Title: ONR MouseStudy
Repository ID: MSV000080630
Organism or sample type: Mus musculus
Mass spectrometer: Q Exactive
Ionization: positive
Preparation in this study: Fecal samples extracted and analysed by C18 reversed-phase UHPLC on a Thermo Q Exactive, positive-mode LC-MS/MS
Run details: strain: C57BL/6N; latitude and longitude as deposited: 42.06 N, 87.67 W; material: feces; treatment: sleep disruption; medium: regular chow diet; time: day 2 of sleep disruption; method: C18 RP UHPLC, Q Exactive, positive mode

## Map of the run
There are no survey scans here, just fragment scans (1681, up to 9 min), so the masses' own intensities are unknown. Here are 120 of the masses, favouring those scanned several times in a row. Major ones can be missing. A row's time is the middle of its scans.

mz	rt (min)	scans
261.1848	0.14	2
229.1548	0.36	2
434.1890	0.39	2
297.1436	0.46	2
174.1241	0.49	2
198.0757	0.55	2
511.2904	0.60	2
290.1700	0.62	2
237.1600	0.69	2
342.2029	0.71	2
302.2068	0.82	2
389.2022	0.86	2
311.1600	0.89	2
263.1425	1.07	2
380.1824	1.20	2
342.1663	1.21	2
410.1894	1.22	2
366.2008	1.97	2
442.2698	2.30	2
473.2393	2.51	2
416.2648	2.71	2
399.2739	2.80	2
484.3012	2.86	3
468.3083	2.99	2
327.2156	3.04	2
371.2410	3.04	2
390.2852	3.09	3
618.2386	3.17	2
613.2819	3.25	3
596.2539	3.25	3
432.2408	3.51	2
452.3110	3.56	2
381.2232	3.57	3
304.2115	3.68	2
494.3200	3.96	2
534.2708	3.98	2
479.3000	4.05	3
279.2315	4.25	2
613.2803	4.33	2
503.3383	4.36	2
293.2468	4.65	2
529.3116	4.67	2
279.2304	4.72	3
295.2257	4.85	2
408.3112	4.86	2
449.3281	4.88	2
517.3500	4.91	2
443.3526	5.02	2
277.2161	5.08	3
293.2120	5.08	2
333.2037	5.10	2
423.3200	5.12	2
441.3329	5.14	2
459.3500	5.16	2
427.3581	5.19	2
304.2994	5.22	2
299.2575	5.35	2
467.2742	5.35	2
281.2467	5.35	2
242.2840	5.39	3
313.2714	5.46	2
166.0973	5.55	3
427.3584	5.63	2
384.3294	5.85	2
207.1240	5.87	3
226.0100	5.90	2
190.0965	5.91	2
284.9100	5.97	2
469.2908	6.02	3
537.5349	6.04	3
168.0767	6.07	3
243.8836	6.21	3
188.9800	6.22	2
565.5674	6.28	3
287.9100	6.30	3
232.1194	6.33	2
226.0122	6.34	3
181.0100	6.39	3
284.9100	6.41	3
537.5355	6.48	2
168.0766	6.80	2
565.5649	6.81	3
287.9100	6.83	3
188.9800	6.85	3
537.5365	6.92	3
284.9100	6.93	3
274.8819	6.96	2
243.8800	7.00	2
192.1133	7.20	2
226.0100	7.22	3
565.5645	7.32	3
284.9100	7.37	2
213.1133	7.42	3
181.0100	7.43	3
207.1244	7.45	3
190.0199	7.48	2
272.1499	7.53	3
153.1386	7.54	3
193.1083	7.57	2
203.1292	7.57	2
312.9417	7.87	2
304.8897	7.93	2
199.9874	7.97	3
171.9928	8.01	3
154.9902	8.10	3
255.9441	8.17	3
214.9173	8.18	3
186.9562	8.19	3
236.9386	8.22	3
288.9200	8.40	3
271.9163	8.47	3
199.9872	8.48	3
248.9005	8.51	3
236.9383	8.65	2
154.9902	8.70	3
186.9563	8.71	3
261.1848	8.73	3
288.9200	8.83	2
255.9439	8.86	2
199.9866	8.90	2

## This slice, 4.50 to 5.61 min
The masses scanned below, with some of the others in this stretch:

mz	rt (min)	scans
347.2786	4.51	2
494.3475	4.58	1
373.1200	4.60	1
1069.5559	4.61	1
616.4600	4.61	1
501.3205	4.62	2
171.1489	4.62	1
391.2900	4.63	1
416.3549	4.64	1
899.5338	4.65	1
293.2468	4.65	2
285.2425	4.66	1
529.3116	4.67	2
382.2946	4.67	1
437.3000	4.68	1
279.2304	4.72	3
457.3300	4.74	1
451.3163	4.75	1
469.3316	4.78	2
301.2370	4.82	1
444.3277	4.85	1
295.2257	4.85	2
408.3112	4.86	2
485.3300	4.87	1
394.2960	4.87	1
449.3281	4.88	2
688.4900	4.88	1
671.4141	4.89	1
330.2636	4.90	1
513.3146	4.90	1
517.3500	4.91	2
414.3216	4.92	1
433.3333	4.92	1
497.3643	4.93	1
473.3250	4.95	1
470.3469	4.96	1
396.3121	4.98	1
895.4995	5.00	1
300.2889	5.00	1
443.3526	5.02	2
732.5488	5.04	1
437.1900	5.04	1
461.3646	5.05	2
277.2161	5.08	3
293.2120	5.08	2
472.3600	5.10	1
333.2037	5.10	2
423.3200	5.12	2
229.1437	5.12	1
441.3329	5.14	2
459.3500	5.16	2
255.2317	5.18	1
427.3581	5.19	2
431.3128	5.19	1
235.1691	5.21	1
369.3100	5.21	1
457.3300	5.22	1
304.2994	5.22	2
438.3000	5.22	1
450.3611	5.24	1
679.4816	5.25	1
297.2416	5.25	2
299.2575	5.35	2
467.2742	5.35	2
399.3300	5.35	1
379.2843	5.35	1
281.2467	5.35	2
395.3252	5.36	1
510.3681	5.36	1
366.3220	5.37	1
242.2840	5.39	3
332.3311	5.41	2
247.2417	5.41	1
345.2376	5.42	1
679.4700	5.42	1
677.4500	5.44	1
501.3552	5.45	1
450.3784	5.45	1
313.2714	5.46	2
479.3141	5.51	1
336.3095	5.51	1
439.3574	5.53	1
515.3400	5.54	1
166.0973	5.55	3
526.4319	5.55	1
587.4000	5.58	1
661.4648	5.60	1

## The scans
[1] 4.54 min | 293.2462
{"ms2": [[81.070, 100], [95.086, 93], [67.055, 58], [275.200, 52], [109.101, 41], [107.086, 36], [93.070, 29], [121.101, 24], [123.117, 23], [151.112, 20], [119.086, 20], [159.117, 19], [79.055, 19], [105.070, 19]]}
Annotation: A weak lead: FA 18:3 methyl ester, C19H32O2, [M+H]+.

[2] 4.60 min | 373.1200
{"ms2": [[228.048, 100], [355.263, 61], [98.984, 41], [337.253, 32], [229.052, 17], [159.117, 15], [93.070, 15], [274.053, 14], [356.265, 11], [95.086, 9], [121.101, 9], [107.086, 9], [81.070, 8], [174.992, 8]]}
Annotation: Ion C19H21N2O4S+, likely [M+H]+ of C19H20N2O4S; structure open.

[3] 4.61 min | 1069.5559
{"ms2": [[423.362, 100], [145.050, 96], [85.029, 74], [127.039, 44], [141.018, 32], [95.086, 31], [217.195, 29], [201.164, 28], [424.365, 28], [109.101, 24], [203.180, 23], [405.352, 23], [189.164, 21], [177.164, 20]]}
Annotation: [M+H]+ of C54H84O21; probably Soyasaponin bg, CC1=C(O)C(=O)CC(OC2CC(C)(C)CC3C4=CCC5C6(C)CCC(OC7OC(C(=O)O)C(O)C(O)C7OC7OC(CO)C(O)C(O)C7OC7OC(C)C(O)C(O)C7O)C(C)(CO)C6CCC5(C)C4(C)CCC23C)O1 or a near isomer.
Possible structures (probability):
- 21% Soyasaponin bg, CC1=C(O)C(=O)CC(OC2CC(C)(C)CC3C4=CCC5C6(C)CCC(OC7OC(C(=O)O)C(O)C(O)C7OC7OC(CO)C(O)C(O)C7OC7OC(C)C(O)C(O)C7O)C(C)(CO)C6CCC5(C)C4(C)CCC23C)O1 as [M+H]+
- 3% Primulic acid, CC1OC(OC2C(OC3CCC4(C)C(CCC5(C)C4CC=C4C6CC(C)(C)CCC6(CO)C(O)CC45C)C3(C)C)OC(C(=O)O)C(OC3OC(COC4OC(CO)C(O)C(O)C4O)C(O)C(O)C3O)C2O)C(O)C(O)C1O as [M+H-2H2O]+
- 76% something else

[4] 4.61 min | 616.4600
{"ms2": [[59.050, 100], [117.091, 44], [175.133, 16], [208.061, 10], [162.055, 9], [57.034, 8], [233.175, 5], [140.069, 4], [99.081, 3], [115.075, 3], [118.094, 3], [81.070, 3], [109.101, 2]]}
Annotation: Likely PPG (10), CC(O)COC(C)COC(C)COC(C)COC(C)COC(C)COC(C)COC(C)COC(C)COC(C)CO (C30H62O11, [M+NH4]+).
Possible structures for C30H62O11 [M+NH4]+ (probability):
- 87% PPG (10), CC(O)COC(C)COC(C)COC(C)COC(C)COC(C)COC(C)COC(C)COC(C)COC(C)CO
- 4% CC(O)COC(C)COC(C)COC(C)COC(C)COCC(C)OCC(C)OCC(C)OCC(C)OCC(C)O
- 9% something else

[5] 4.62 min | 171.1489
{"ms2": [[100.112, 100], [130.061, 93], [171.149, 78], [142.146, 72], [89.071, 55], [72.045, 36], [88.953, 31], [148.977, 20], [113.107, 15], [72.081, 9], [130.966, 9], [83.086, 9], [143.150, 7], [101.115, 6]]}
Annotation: Ion C9H19N2O+, likely [M+H]+ of C9H18N2O; structure open.
Possible structures for C9H18N2O [M+H]+ (probability):
- 25% 2-amino-N-cyclohexylpropanamide, CC(N)C(=O)NC1CCCCC1
- 12% 1-Cyclohexyl-3-ethylurea, CCNC(=O)NC1CCCCC1
- 63% something else

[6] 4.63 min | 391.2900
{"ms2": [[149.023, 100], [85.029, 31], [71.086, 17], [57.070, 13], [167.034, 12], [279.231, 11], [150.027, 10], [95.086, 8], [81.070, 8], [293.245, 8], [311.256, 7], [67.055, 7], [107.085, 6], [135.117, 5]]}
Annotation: Low-mass fragments fit 95.086 C7H11+, 85.029 C4H5O2+, 81.070 C6H9+, 71.086 C5H11+, 57.070 C4H9+. No confident formula. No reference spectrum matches.

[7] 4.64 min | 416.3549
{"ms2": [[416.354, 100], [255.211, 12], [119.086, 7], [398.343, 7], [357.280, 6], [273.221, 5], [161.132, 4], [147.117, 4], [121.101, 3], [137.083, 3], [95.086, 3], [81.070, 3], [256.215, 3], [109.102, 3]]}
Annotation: Precursor loses H2O to 398.343, C3H9N to 357.280. Best ion formula, uncertain: C27H46NO2+. This scan alone may not settle the call.

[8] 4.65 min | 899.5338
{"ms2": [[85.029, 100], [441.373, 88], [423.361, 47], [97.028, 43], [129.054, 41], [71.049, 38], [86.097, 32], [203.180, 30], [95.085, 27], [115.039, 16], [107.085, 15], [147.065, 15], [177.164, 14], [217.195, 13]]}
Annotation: Low-mass fragments fit 115.039 C5H7O3+, 107.085 C8H11+, 95.085 C7H11+, 86.097 C5H12N+, 85.029 C4H5O2+. Possible markers: 86.097 (leucine or isoleucine immonium). No confident formula. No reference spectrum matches.

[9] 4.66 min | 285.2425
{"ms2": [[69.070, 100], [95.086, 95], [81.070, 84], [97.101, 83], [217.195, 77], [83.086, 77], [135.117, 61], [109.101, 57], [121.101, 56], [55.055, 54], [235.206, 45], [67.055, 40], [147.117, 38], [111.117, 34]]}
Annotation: Fragment formulas: 217.195 C16H25+, 97.101 C7H13+, 95.086 C7H11+, 83.086 C6H11+, 81.070 C6H9+, 69.070 C5H9+. Composition C17H33O3+; not identified further.

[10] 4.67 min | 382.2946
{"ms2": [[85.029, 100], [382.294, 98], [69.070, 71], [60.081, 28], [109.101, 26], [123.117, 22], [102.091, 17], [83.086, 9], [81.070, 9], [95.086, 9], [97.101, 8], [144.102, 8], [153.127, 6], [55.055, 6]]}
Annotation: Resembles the [M+H]+ spectrum of CAR 18:2 (m/z 424.3421); the precursor differs by -C3H6. So [M+H]+ of C22H39NO4. Suggests C3H6 fewer (shorter chain). The link is tentative.

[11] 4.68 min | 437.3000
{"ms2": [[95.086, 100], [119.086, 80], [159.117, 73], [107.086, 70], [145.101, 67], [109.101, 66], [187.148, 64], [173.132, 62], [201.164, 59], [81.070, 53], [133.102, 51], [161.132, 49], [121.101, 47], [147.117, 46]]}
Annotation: Precursor ion composition C27H42NaO3+; no structure assigned.

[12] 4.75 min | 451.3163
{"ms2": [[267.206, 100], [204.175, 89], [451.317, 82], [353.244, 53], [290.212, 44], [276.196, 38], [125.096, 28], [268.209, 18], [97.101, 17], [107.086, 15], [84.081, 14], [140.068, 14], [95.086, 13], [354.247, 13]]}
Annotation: Fragment formulas: 267.206 C15H27N2O2+, 204.175 C14H22N+. Ion C25H43N2O5+, likely [M+H]+ of C25H42N2O5; structure open.

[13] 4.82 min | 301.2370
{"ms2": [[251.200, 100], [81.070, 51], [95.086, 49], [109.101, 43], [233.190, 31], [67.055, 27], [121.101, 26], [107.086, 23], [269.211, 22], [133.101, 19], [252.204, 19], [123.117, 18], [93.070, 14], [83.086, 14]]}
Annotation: Ion C17H33O4+, likely [M+H]+ of C17H32O4; structure open.
Possible structures for C17H32O4 [M+H]+ (probability):
- 49% methyl 16-hydroxy-9-oxohexadecanoate, COC(=O)CCCCCCCC(=O)CCCCCCCO
- 5% methyl 16-hydroxy-8-oxohexadecanoate, COC(=O)CCCCCCC(=O)CCCCCCCCO
- 46% something else

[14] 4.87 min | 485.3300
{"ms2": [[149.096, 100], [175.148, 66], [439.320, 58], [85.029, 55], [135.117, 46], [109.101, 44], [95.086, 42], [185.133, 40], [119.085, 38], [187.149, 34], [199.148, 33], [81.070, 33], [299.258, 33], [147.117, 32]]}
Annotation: Fragments: 439.320 C29H43O3+, 175.148 C13H19+, 149.096 C10H13O+, 85.029 C4H5O2+. Ion C30H45O5+, likely [M+H]+ of C30H44O5; structure open.

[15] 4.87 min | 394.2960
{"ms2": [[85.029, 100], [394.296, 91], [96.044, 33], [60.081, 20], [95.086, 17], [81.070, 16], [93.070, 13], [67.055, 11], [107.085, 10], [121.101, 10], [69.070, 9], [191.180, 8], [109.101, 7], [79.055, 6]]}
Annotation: Peaks explained: 96.044 C5H6NO+, 95.086 C7H11+, 85.029 C4H5O2+, 60.081 C3H10N+. Composition C23H40NO4+; not identified further. Class: Fatty Acyls.

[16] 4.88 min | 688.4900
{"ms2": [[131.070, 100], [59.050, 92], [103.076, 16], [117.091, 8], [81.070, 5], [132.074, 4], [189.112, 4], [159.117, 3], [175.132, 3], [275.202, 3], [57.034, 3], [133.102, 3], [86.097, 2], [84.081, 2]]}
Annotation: Peaks explained: 131.070 C6H11O3+, 103.076 C5H11O2+, 59.050 C3H7O+. Ion C33H70NO13+, likely [M+NH4]+ of C33H66O13; structure open.
Possible structures for C33H66O13 [M+NH4]+ (probability):
- 10% CC(O)COC(C)COC(C)COC(C)COC(C)COC(C)COC(C)COC(C)COC(C)COC(C)COC(C)C(=O)O (in silico)
- 8% CC(O)COC(C)COC(C)COC(C)COC(C)COC(C)COC(C)COC(C)COC(C)COC(C)COCCC(=O)O
- 82% something else

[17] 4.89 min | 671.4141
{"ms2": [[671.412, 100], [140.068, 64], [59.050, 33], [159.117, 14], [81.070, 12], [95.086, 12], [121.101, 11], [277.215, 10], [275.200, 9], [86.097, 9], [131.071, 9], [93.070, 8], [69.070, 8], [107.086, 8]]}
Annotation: Low-mass fragments fit 159.117 C12H15+, 121.101 C9H13+, 95.086 C7H11+, 81.070 C6H9+, 59.050 C3H7O+. No confident formula. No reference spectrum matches.

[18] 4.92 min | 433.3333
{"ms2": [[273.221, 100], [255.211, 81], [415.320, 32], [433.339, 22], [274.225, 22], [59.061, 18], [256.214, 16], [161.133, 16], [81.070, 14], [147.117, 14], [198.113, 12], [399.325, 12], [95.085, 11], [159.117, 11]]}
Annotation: Ion C27H45O4+, likely [M+H]+ of C27H44O4; structure open.

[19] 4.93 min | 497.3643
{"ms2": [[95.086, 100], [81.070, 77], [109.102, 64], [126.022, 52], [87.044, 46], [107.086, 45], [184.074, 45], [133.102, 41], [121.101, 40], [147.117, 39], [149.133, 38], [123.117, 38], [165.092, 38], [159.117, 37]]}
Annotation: Fragment formulas: 133.102 C10H13+, 109.102 C8H13+, 107.086 C8H11+, 95.086 C7H11+, 87.044 C4H7O2+, 81.070 C6H9+. Level 4: C32H49O4+.

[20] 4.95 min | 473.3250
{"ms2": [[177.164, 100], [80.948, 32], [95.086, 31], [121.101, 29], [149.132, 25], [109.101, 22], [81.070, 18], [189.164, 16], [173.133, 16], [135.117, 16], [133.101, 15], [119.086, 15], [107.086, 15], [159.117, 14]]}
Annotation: Ion C29H45O5+, likely [M+H]+ of C29H44O5; structure open.

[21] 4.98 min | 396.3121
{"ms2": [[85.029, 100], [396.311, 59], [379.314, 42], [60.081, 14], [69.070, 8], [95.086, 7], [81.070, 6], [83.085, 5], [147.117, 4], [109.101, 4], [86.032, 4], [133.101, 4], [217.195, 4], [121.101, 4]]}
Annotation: Composition C23H42NO4+; not identified further.

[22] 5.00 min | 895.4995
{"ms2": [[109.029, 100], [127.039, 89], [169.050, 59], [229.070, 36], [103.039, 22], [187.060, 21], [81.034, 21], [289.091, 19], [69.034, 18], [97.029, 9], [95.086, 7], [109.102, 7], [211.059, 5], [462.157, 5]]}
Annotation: Composition C47H75O16+; not identified further.

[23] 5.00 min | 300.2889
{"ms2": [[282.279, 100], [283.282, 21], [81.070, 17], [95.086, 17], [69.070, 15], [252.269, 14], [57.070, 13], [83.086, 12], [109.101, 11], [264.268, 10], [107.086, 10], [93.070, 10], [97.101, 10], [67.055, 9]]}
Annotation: Ion C18H38NO2+, likely [M+H]+ of C18H37NO2; structure open.

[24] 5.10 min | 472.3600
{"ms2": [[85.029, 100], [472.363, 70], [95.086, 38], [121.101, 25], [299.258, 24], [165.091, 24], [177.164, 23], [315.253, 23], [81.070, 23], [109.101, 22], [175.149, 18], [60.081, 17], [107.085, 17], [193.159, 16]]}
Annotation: Fragment formulas: 121.101 C9H13+, 95.086 C7H11+, 85.029 C4H5O2+. Ion C26H50NO6+, likely [M+H]+ of C26H49NO6; structure open.

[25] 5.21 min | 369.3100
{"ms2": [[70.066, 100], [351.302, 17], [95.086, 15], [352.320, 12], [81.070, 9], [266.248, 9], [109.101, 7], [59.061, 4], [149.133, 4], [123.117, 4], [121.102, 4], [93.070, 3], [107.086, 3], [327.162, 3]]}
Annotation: Composition C21H41N2O3+; not identified further.

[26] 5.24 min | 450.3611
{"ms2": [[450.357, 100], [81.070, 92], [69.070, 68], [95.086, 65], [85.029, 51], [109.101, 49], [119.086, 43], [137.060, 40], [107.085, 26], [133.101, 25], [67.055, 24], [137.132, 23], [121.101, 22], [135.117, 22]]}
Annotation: Composition C27H48NO4+; not identified further. This scan alone may not settle the call.

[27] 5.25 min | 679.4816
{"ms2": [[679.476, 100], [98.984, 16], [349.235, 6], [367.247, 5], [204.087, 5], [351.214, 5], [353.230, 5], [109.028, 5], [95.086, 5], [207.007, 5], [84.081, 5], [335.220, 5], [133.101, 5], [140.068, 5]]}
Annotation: Low-mass fragments fit 133.101 C10H13+, 95.086 C7H11+, 84.081 C5H10N+. Possible markers: 84.081 (lysine or pipecolate immonium). No confident formula. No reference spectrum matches.

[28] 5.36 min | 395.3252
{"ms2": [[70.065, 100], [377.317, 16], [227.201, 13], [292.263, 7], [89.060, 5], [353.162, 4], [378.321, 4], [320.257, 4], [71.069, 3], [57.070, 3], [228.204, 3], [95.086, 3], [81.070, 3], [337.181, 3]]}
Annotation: A weak lead: FA 18:2 amide of ornithine, C23H42N2O3, [M+H]+.

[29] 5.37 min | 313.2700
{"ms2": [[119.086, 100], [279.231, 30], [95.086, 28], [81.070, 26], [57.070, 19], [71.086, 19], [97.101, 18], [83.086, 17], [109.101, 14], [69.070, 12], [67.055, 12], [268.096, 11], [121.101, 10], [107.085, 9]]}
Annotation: Low-mass fragments fit 97.101 C7H13+, 95.086 C7H11+, 81.070 C6H9+, 71.086 C5H11+, 57.070 C4H9+. No confident formula. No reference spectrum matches.

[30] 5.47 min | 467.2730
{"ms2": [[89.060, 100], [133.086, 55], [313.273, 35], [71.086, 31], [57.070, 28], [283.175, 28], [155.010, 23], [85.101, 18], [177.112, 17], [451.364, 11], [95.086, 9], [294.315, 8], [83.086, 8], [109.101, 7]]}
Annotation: Low-mass fragments fit 95.086 C7H11+, 89.060 C4H9O2+, 85.101 C6H13+, 71.086 C5H11+, 57.070 C4H9+. Possible markers: 89.060 (polyethylene glycol unit). Candidate ion formulas, none certain: C22H40N2NaO7+ 0.15. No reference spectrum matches.

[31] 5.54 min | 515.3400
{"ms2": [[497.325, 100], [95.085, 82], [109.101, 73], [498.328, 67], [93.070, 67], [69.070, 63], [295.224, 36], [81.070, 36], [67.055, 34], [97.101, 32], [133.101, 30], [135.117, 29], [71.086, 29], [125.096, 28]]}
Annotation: Low-mass fragments fit 109.101 C8H13+, 95.085 C7H11+, 93.070 C7H9+, 81.070 C6H9+, 69.070 C5H9+. No confident formula. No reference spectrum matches.

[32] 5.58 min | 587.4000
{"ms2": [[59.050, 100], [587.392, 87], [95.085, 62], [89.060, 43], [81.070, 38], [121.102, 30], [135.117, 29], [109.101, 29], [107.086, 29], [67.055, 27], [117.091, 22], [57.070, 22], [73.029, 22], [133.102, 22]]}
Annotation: Low-mass fragments fit 121.102 C9H13+, 95.085 C7H11+, 89.060 C4H9O2+, 81.070 C6H9+, 59.050 C3H7O+. Possible markers: 89.060 (polyethylene glycol unit). Candidate ion formulas, none certain: C28H59O12+ 0.11. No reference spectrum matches.

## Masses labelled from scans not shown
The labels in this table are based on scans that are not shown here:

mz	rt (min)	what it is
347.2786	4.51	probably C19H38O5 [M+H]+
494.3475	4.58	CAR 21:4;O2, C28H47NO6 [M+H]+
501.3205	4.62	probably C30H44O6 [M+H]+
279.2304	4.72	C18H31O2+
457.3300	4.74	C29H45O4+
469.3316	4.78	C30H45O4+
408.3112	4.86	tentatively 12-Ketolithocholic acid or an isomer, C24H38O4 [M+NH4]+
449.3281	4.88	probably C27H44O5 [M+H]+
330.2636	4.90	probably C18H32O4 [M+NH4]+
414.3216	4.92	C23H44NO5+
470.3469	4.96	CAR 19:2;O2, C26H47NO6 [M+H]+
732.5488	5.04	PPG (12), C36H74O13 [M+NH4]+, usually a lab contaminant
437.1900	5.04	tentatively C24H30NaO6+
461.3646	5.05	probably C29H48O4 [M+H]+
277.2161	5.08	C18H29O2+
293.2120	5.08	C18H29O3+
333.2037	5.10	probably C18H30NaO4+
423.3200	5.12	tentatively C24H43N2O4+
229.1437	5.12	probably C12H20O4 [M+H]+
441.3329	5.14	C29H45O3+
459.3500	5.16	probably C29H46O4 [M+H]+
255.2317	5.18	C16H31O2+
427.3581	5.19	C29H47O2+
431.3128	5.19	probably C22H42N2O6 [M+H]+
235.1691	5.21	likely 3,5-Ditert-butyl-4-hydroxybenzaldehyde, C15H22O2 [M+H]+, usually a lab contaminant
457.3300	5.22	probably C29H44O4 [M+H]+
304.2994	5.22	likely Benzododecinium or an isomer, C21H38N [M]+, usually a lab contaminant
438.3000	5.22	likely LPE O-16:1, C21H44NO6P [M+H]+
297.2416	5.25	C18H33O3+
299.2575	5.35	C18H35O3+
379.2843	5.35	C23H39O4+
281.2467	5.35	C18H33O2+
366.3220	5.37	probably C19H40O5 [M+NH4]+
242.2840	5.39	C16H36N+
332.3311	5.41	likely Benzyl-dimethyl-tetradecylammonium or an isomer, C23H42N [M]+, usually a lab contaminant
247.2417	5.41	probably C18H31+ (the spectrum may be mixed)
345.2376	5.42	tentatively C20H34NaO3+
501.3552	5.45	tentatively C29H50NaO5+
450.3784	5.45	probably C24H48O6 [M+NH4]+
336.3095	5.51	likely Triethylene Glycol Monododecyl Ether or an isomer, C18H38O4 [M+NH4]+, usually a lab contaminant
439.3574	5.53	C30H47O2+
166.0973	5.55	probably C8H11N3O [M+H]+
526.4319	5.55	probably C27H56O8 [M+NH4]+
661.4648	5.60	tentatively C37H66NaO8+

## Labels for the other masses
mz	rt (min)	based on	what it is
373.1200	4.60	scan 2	probably C19H20N2O4S [M+H]+
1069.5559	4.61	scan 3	likely Soyasaponin bg or an isomer, C54H84O21 [M+H]+
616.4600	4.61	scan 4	likely PPG (10), C30H62O11 [M+NH4]+, usually a lab contaminant
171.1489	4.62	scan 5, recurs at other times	probably C9H18N2O [M+H]+ (perhaps background, or a peak's tail)
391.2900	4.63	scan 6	unassigned
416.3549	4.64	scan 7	tentatively C27H46NO2+
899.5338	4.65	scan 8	unassigned
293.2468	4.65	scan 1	tentatively FA 18:3 methyl ester, C19H32O2 [M+H]+
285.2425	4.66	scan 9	C17H33O3+
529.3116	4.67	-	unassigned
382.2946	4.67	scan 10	probably C22H39NO4 [M+H]+
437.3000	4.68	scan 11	C27H42NaO3+
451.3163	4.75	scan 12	probably C25H42N2O5 [M+H]+
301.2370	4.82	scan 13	probably C17H32O4 [M+H]+
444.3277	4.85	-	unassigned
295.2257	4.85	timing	probably [M+H-H2O]+ of the molecule that gives 330.2636 (C18H32O4)
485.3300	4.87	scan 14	probably C30H44O5 [M+H]+
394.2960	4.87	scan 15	C23H40NO4+
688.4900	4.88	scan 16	probably C33H66O13 [M+NH4]+
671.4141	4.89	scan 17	unassigned
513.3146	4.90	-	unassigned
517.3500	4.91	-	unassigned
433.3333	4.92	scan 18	probably C27H44O4 [M+H]+
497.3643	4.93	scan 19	C32H49O4+
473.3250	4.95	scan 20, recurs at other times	probably C29H44O5 [M+H]+ (perhaps background, or a peak's tail)
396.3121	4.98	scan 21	C23H42NO4+
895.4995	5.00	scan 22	C47H75O16+
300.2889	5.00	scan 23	probably C18H37NO2 [M+H]+
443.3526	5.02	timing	probably [M+H-H2O]+ of the molecule that gives 461.3646 (C29H48O4)
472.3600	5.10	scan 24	probably C26H49NO6 [M+H]+
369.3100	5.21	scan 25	C21H41N2O3+
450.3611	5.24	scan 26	probably C27H48NO4+
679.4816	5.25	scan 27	unassigned
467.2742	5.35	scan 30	unassigned
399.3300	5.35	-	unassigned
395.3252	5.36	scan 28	tentatively FA 18:2 amide of ornithine, C23H42N2O3 [M+H]+
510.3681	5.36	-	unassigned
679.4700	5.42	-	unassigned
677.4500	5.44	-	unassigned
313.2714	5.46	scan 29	unassigned
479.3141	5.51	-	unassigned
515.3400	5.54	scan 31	unassigned
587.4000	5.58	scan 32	unassigned

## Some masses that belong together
- At 4.90 min, 2 masses probably come from one molecule, C18H32O4: 330.2636 [M+NH4]+ and 295.2257 [M+H-H2O]+.
- At 5.05 min, 2 masses probably come from one molecule, C29H48O4: 461.3646 [M+H]+ and 443.3526 [M+H-H2O]+.